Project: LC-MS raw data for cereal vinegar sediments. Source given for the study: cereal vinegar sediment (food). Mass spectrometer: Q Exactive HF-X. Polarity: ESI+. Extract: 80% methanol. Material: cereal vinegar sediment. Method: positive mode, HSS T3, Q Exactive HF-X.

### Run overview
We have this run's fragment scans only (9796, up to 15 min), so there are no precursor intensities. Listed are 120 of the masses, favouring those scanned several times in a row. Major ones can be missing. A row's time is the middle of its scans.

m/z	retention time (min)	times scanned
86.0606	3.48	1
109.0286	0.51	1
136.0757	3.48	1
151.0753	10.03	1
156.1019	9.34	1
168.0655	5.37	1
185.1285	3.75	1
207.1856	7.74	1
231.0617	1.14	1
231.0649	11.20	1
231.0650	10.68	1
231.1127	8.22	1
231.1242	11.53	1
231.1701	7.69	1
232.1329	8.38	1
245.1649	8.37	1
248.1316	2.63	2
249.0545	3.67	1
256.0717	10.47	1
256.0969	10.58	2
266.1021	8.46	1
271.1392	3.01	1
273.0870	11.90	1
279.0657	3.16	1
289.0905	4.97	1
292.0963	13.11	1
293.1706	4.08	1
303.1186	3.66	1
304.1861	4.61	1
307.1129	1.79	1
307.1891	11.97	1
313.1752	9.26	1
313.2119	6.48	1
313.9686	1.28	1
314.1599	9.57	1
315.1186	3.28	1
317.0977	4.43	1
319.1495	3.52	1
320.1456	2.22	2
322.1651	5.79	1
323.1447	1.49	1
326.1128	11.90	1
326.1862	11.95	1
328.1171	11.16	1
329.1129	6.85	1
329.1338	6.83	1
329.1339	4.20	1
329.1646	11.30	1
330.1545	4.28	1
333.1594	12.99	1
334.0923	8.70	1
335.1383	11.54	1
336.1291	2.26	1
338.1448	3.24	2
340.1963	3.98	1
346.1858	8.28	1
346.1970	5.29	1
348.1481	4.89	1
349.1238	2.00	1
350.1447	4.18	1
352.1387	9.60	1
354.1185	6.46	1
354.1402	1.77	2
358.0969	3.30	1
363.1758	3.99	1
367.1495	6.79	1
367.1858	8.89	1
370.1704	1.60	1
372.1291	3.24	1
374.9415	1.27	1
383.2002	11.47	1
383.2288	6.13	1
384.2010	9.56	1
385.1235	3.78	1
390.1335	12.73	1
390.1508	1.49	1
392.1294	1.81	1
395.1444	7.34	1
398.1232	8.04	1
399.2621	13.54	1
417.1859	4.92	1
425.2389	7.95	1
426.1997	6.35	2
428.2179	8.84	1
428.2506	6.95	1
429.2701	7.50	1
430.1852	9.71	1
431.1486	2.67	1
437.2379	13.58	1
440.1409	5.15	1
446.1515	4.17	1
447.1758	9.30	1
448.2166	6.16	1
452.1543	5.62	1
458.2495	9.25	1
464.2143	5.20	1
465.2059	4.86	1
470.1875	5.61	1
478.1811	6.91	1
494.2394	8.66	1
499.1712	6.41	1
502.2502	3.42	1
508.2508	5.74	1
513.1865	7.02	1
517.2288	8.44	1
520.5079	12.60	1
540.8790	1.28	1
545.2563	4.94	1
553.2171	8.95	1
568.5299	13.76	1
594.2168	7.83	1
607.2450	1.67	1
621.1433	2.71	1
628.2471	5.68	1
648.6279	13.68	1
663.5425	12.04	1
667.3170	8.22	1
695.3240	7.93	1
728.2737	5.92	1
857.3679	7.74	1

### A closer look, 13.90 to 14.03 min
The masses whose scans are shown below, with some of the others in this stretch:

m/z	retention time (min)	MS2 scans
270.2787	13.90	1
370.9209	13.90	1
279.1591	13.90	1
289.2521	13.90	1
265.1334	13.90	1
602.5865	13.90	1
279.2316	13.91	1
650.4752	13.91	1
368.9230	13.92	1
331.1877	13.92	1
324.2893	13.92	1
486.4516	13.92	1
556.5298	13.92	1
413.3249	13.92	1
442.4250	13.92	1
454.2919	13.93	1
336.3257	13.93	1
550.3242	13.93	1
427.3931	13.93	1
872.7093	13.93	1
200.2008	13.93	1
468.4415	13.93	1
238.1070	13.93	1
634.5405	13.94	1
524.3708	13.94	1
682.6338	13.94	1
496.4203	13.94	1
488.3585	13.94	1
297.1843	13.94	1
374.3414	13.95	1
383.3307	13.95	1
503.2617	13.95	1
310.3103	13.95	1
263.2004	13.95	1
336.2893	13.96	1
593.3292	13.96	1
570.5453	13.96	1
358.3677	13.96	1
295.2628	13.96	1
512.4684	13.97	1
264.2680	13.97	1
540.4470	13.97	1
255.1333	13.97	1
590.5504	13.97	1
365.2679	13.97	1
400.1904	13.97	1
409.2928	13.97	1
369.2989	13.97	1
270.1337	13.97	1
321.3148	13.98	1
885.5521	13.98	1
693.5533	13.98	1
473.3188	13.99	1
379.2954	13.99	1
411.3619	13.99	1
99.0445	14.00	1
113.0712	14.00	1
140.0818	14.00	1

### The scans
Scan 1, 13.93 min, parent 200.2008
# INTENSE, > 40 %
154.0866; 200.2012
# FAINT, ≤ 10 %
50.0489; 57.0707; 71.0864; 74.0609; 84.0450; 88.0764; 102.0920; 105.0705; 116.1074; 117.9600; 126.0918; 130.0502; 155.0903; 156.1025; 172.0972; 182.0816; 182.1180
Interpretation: Assigned product ions: 102.0920 C5H12NO+, 88.0764 C4H10NO+. The ion is C12H26NO+.

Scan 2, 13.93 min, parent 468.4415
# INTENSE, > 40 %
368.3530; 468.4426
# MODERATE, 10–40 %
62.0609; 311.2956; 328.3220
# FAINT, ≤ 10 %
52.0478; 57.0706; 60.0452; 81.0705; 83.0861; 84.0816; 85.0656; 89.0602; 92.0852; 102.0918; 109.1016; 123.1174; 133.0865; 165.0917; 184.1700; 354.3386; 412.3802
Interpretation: [M+H]+ of C29H57NO3; probably CCCCCCCCCCCCCCCCCC(=O)OCCN1C(C)(C)CC(O)CC1(C)C or a near isomer. Likely class: Fatty Acyls.

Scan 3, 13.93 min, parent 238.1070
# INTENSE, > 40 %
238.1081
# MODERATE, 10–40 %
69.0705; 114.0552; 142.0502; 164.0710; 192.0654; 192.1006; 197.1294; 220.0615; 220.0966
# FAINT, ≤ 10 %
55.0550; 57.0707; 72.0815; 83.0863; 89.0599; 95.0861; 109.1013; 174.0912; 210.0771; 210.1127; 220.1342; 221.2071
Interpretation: Neutral losses: H2O to 220.0966, CO to 210.1127, C2H6O to 192.0654, CH2O2 + H2O to 174.0912. Fragments: 164.0710 C9H10NO2+, 142.0502 C6H8NO3+. Best ion formula, uncertain: C12H16NO4+.

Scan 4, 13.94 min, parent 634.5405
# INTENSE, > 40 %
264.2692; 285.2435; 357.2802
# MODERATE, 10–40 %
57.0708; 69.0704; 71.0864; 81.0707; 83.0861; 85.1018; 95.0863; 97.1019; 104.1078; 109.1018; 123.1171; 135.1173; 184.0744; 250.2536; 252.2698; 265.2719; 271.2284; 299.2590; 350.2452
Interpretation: Formula candidates: C39H72NO5+ 0.80. If C39H72NO5+: assigned ions: 285.2435 C17H33O3+, 264.2692 C18H34N+, 250.2536 C17H32N+. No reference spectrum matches.

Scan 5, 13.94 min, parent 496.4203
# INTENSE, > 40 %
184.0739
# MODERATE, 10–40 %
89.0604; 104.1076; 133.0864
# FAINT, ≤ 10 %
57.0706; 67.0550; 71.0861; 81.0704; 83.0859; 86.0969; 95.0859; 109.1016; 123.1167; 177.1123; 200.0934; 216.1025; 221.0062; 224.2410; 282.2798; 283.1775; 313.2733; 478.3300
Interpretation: By mass alone: 133.0864 C6H13O3+, 104.1076 C5H14NO+, 95.0859 C7H11+, 89.0604 C4H9O2+, 86.0969 C5H12N+. Commonly read as 133.0864 (polyethylene glycol unit), 104.1076 (choline), 89.0604 (polyethylene glycol unit), though other structures fit. No confident formula. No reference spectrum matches.

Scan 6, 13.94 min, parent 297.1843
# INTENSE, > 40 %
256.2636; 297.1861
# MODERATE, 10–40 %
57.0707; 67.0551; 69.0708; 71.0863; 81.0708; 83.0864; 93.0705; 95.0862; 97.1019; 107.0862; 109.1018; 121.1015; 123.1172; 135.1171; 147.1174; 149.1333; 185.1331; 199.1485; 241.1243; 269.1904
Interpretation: Neutral losses: CO to 269.1904. Assigned ions: 95.0862 C7H11+, 81.0708 C6H9+, 69.0708 C5H9+. Best ion formula, uncertain: C20H25O2+.

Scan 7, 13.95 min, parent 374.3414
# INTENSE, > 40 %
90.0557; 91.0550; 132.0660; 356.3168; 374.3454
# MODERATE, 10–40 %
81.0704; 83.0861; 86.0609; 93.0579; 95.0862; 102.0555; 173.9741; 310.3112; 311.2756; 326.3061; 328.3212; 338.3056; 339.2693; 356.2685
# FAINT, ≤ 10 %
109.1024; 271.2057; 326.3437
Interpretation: Best ion formula, uncertain: C25H44NO+. Much of the strong signal is not assigned to this ion.

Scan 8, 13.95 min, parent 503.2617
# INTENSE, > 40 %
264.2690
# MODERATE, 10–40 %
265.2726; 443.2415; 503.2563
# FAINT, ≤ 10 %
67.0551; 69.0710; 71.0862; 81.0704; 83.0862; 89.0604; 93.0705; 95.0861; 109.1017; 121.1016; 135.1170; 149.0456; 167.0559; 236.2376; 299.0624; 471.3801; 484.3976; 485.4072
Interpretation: By mass alone: 95.0861 C7H11+, 81.0704 C6H9+. No confident formula. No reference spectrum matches.

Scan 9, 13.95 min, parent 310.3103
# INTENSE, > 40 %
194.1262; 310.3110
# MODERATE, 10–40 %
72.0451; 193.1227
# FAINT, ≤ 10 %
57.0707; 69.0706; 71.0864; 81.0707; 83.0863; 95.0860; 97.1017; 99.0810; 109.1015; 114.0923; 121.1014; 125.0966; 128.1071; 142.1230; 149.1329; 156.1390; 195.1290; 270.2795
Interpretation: Best ion formula, uncertain: C20H40NO+. A better scan would help confirm this. Much of the strong signal is not assigned to this ion.

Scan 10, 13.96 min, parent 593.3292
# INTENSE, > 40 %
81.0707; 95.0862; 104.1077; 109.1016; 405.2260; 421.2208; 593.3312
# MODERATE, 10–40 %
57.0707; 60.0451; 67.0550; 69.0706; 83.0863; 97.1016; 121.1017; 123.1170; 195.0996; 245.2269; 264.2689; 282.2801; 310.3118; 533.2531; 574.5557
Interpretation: By mass alone: 109.1016 C8H13+, 104.1077 C5H14NO+, 97.1016 C7H13+, 95.0862 C7H11+, 81.0707 C6H9+. Commonly read as 104.1077 (choline), though other structures fit. No confident formula. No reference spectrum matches.

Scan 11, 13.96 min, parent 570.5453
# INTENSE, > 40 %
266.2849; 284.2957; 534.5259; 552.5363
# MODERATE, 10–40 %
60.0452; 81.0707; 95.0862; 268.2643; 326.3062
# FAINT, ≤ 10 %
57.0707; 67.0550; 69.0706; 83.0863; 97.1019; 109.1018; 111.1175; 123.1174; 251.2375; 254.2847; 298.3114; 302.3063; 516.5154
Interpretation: Likely formula C35H71NO4 ([M+H]+, ion C35H72NO4+).

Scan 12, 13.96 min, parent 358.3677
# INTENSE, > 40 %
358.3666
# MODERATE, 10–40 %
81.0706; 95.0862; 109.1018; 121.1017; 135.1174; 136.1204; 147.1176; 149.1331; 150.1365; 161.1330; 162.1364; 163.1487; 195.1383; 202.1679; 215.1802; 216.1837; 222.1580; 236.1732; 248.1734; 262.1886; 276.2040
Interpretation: By mass alone: 149.1331 C11H17+, 135.1174 C10H15+, 109.1018 C8H13+, 95.0862 C7H11+, 81.0706 C6H9+. No confident formula. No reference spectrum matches.

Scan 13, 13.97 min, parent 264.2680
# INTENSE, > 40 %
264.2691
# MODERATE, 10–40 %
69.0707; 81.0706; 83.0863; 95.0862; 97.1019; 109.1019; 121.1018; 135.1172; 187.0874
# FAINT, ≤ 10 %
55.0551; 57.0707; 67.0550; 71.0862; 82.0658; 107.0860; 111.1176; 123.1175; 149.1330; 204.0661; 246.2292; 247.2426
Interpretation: Neutral losses: NH3 to 247.2426. The ion is C18H34N+. Possibly formed in the source.

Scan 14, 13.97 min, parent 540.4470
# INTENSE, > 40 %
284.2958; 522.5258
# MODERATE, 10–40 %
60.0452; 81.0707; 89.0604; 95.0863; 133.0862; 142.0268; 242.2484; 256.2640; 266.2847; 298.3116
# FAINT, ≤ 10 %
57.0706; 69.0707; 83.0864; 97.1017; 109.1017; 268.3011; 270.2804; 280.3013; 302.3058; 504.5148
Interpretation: By mass alone: 133.0862 C6H13O3+, 95.0863 C7H11+, 89.0604 C4H9O2+, 81.0707 C6H9+, 60.0452 C2H6NO+. Commonly read as 133.0862 (polyethylene glycol unit), 89.0604 (polyethylene glycol unit), though other structures fit. No confident formula. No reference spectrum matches.

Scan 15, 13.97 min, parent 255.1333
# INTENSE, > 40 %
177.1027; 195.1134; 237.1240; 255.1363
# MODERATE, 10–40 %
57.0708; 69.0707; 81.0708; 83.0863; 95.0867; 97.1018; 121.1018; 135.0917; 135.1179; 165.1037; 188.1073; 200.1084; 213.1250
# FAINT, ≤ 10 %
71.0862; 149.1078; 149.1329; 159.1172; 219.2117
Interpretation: Likely formula C12H18N2O4 ([M+H]+, ion C12H19N2O4+).

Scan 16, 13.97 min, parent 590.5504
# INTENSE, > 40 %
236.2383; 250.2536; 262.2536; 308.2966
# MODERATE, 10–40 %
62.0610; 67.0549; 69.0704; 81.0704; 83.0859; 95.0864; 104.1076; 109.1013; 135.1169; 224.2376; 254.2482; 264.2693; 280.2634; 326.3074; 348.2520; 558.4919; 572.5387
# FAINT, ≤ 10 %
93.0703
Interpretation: Fragments: 308.2966 C20H38NO+, 262.2536 C18H32N+, 250.2536 C17H32N+, 236.2383 C16H30N+. Probably Cer 38:3;O2, C38H71NO3, as [M+H]+.

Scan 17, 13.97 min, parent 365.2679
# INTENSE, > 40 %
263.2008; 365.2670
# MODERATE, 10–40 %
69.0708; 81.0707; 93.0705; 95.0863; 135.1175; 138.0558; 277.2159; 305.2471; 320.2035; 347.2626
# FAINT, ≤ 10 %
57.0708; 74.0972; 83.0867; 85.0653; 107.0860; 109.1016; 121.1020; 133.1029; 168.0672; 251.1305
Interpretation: Neutral losses: C2H4O2 to 305.2471. By mass alone: 138.0558 C7H8NO2+, 135.1175 C10H15+, 95.0863 C7H11+, 81.0707 C6H9+, 69.0708 C5H9+. No confident formula. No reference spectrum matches.

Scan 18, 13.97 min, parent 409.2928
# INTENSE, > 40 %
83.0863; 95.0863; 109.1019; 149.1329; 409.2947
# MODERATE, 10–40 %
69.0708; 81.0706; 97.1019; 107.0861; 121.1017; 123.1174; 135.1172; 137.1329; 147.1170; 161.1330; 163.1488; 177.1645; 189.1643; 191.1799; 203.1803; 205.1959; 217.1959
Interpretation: By mass alone: 149.1329 C11H17+, 109.1019 C8H13+, 95.0863 C7H11+, 83.0863 C6H11+, 81.0706 C6H9+. Formula candidates: C22H42NaO5+ 0.09. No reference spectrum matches.

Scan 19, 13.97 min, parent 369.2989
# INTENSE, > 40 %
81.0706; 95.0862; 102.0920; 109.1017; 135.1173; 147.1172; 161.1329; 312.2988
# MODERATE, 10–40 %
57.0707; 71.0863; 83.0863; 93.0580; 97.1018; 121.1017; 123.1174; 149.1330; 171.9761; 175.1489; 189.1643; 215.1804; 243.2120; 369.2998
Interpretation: By mass alone: 161.1329 C12H17+, 147.1172 C11H15+, 135.1173 C10H15+, 109.1017 C8H13+, 95.0862 C7H11+. No confident formula. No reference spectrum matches.

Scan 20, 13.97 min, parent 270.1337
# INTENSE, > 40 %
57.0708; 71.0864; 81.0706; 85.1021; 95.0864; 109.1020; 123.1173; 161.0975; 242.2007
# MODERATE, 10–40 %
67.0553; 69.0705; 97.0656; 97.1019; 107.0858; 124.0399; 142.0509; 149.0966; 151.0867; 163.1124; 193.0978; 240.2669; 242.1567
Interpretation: Neutral losses: C8H13NO5 to 67.0553. Assigned ions: 109.1020 C8H13+, 81.0706 C6H9+, 71.0864 C5H11+, 57.0708 C4H9+. Best ion formula, uncertain: C13H20NO5+.

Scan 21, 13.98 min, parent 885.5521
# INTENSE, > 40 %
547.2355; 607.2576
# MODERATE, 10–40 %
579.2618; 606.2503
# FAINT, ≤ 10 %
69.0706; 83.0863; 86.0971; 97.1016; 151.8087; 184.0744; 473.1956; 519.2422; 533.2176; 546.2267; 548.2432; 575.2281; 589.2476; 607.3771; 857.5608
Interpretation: Peaks explained: 857.5608 C54H73N4O5+, 607.2576 C35H35N4O6+, 579.2618 C34H35N4O5+, 547.2355 C33H31N4O4+. [M+H]+ of C55H72N4O6; a weak lead is Pheophytin-b, C=Cc1c(C)c2cc3nc(c4c5[nH]c(cc6nc(cc1[nH]2)C(C=O)=C6CC)c(C)c5C(=O)C4C(=O)OC)C(CCC(=O)OCC=C(C)CCCC(C)CCCC(C)CCCC(C)C)C3C or something close to it. Likely class: Tetrapyrroles and derivatives.

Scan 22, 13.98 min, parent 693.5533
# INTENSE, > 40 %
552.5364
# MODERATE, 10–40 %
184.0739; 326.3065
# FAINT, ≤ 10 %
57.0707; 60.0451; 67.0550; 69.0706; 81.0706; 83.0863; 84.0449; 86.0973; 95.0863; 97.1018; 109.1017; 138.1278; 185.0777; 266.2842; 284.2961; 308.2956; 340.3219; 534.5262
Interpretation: Fragment formulas: 552.5364 C35H70NO3+, 326.3065 C20H40NO2+, 184.0739 C5H15NO4P+. The ion is C37H78N2O7P+. Likely class: Organic phosphoric acids and derivatives.

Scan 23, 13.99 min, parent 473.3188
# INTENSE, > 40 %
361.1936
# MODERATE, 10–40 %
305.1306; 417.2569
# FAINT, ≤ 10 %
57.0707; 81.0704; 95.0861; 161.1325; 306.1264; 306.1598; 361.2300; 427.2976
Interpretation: Best ion formula, uncertain: C29H46O3P+. Likely class: Benzene and substituted derivatives.

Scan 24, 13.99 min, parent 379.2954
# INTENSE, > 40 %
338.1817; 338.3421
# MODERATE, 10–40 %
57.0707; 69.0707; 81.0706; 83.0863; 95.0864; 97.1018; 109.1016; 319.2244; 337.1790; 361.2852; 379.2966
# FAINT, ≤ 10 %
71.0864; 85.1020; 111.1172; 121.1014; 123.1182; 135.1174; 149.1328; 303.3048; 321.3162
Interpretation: Best ion formula, uncertain: C22H39N2O3+. This spectrum alone may not be enough to confirm it.

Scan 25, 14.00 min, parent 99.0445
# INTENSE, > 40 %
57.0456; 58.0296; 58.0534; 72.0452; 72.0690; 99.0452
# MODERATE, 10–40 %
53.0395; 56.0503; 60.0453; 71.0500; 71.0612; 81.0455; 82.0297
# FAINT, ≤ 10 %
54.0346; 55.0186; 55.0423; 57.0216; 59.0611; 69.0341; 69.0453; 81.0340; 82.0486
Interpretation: Neutral losses: CO to 71.0500, CH2O2 to 53.0395. By mass alone: 81.0340 C5H5O+, 71.0500 C4H7O+, 58.0296 C2H4NO+, 57.0456 C2H5N2+, 53.0395 C4H5+. No confident formula. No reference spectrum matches.

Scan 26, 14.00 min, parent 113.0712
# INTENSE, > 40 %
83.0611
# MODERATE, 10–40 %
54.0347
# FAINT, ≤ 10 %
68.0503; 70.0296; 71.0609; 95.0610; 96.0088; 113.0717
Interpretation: Neutral losses: CH2O to 83.0611. Likely formula C5H8N2O ([M+H]+, ion C5H9N2O+).

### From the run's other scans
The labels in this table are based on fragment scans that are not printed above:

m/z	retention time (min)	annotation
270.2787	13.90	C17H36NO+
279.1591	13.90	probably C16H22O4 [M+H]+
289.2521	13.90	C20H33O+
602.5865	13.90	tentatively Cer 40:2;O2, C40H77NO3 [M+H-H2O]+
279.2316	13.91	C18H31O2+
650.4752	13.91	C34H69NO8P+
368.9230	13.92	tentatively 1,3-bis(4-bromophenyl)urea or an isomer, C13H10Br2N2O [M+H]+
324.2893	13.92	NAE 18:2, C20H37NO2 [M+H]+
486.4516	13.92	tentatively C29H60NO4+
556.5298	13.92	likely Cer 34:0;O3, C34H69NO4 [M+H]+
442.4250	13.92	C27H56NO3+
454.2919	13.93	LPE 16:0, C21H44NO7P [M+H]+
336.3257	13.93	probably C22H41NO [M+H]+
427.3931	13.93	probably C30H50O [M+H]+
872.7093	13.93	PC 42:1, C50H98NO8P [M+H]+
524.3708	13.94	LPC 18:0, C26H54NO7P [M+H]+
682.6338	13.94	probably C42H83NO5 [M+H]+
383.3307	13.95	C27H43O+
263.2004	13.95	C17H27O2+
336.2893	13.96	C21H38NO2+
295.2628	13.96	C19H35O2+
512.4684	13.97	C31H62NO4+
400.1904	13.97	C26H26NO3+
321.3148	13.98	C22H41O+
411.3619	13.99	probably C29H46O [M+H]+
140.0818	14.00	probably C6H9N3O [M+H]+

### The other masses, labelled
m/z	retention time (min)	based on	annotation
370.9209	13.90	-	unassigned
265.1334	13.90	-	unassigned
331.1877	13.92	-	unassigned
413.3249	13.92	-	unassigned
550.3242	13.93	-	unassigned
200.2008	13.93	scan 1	probably C12H26NO+
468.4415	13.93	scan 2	likely CCCCCCCCCCCCCCCCCC(=O)OCCN1C(C)(C)CC(O)CC1(C)C or an isomer, C29H57NO3 [M+H]+, usually a lab contaminant
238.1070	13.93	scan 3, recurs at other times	tentatively C12H16NO4+ (perhaps background, or a peak's tail)
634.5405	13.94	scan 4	unassigned
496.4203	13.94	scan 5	unassigned
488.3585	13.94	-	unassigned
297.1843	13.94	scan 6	tentatively C20H25O2+
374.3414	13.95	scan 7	tentatively C25H44NO+ (the spectrum may be mixed)
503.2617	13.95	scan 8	unassigned
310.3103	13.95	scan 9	tentatively C20H40NO+ (the spectrum may be mixed)
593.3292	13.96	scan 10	unassigned
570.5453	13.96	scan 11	probably C35H71NO4 [M+H]+
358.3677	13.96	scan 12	unassigned
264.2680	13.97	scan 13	C18H34N+
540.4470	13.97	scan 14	unassigned
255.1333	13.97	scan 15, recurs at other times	probably C12H18N2O4 [M+H]+ (perhaps background, or a peak's tail)
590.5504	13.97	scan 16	likely Cer 38:3;O2, C38H71NO3 [M+H]+
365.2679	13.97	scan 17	unassigned
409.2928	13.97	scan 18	unassigned
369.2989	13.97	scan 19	unassigned
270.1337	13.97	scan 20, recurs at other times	tentatively C13H20NO5+ (perhaps background, or a peak's tail)
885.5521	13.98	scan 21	tentatively Pheophytin-b or an isomer, C55H72N4O6 [M+H]+
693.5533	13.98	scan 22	C37H78N2O7P+
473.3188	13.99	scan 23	tentatively C29H46O3P+
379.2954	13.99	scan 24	tentatively C22H39N2O3+
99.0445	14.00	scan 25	unassigned
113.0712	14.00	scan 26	probably C5H8N2O [M+H]+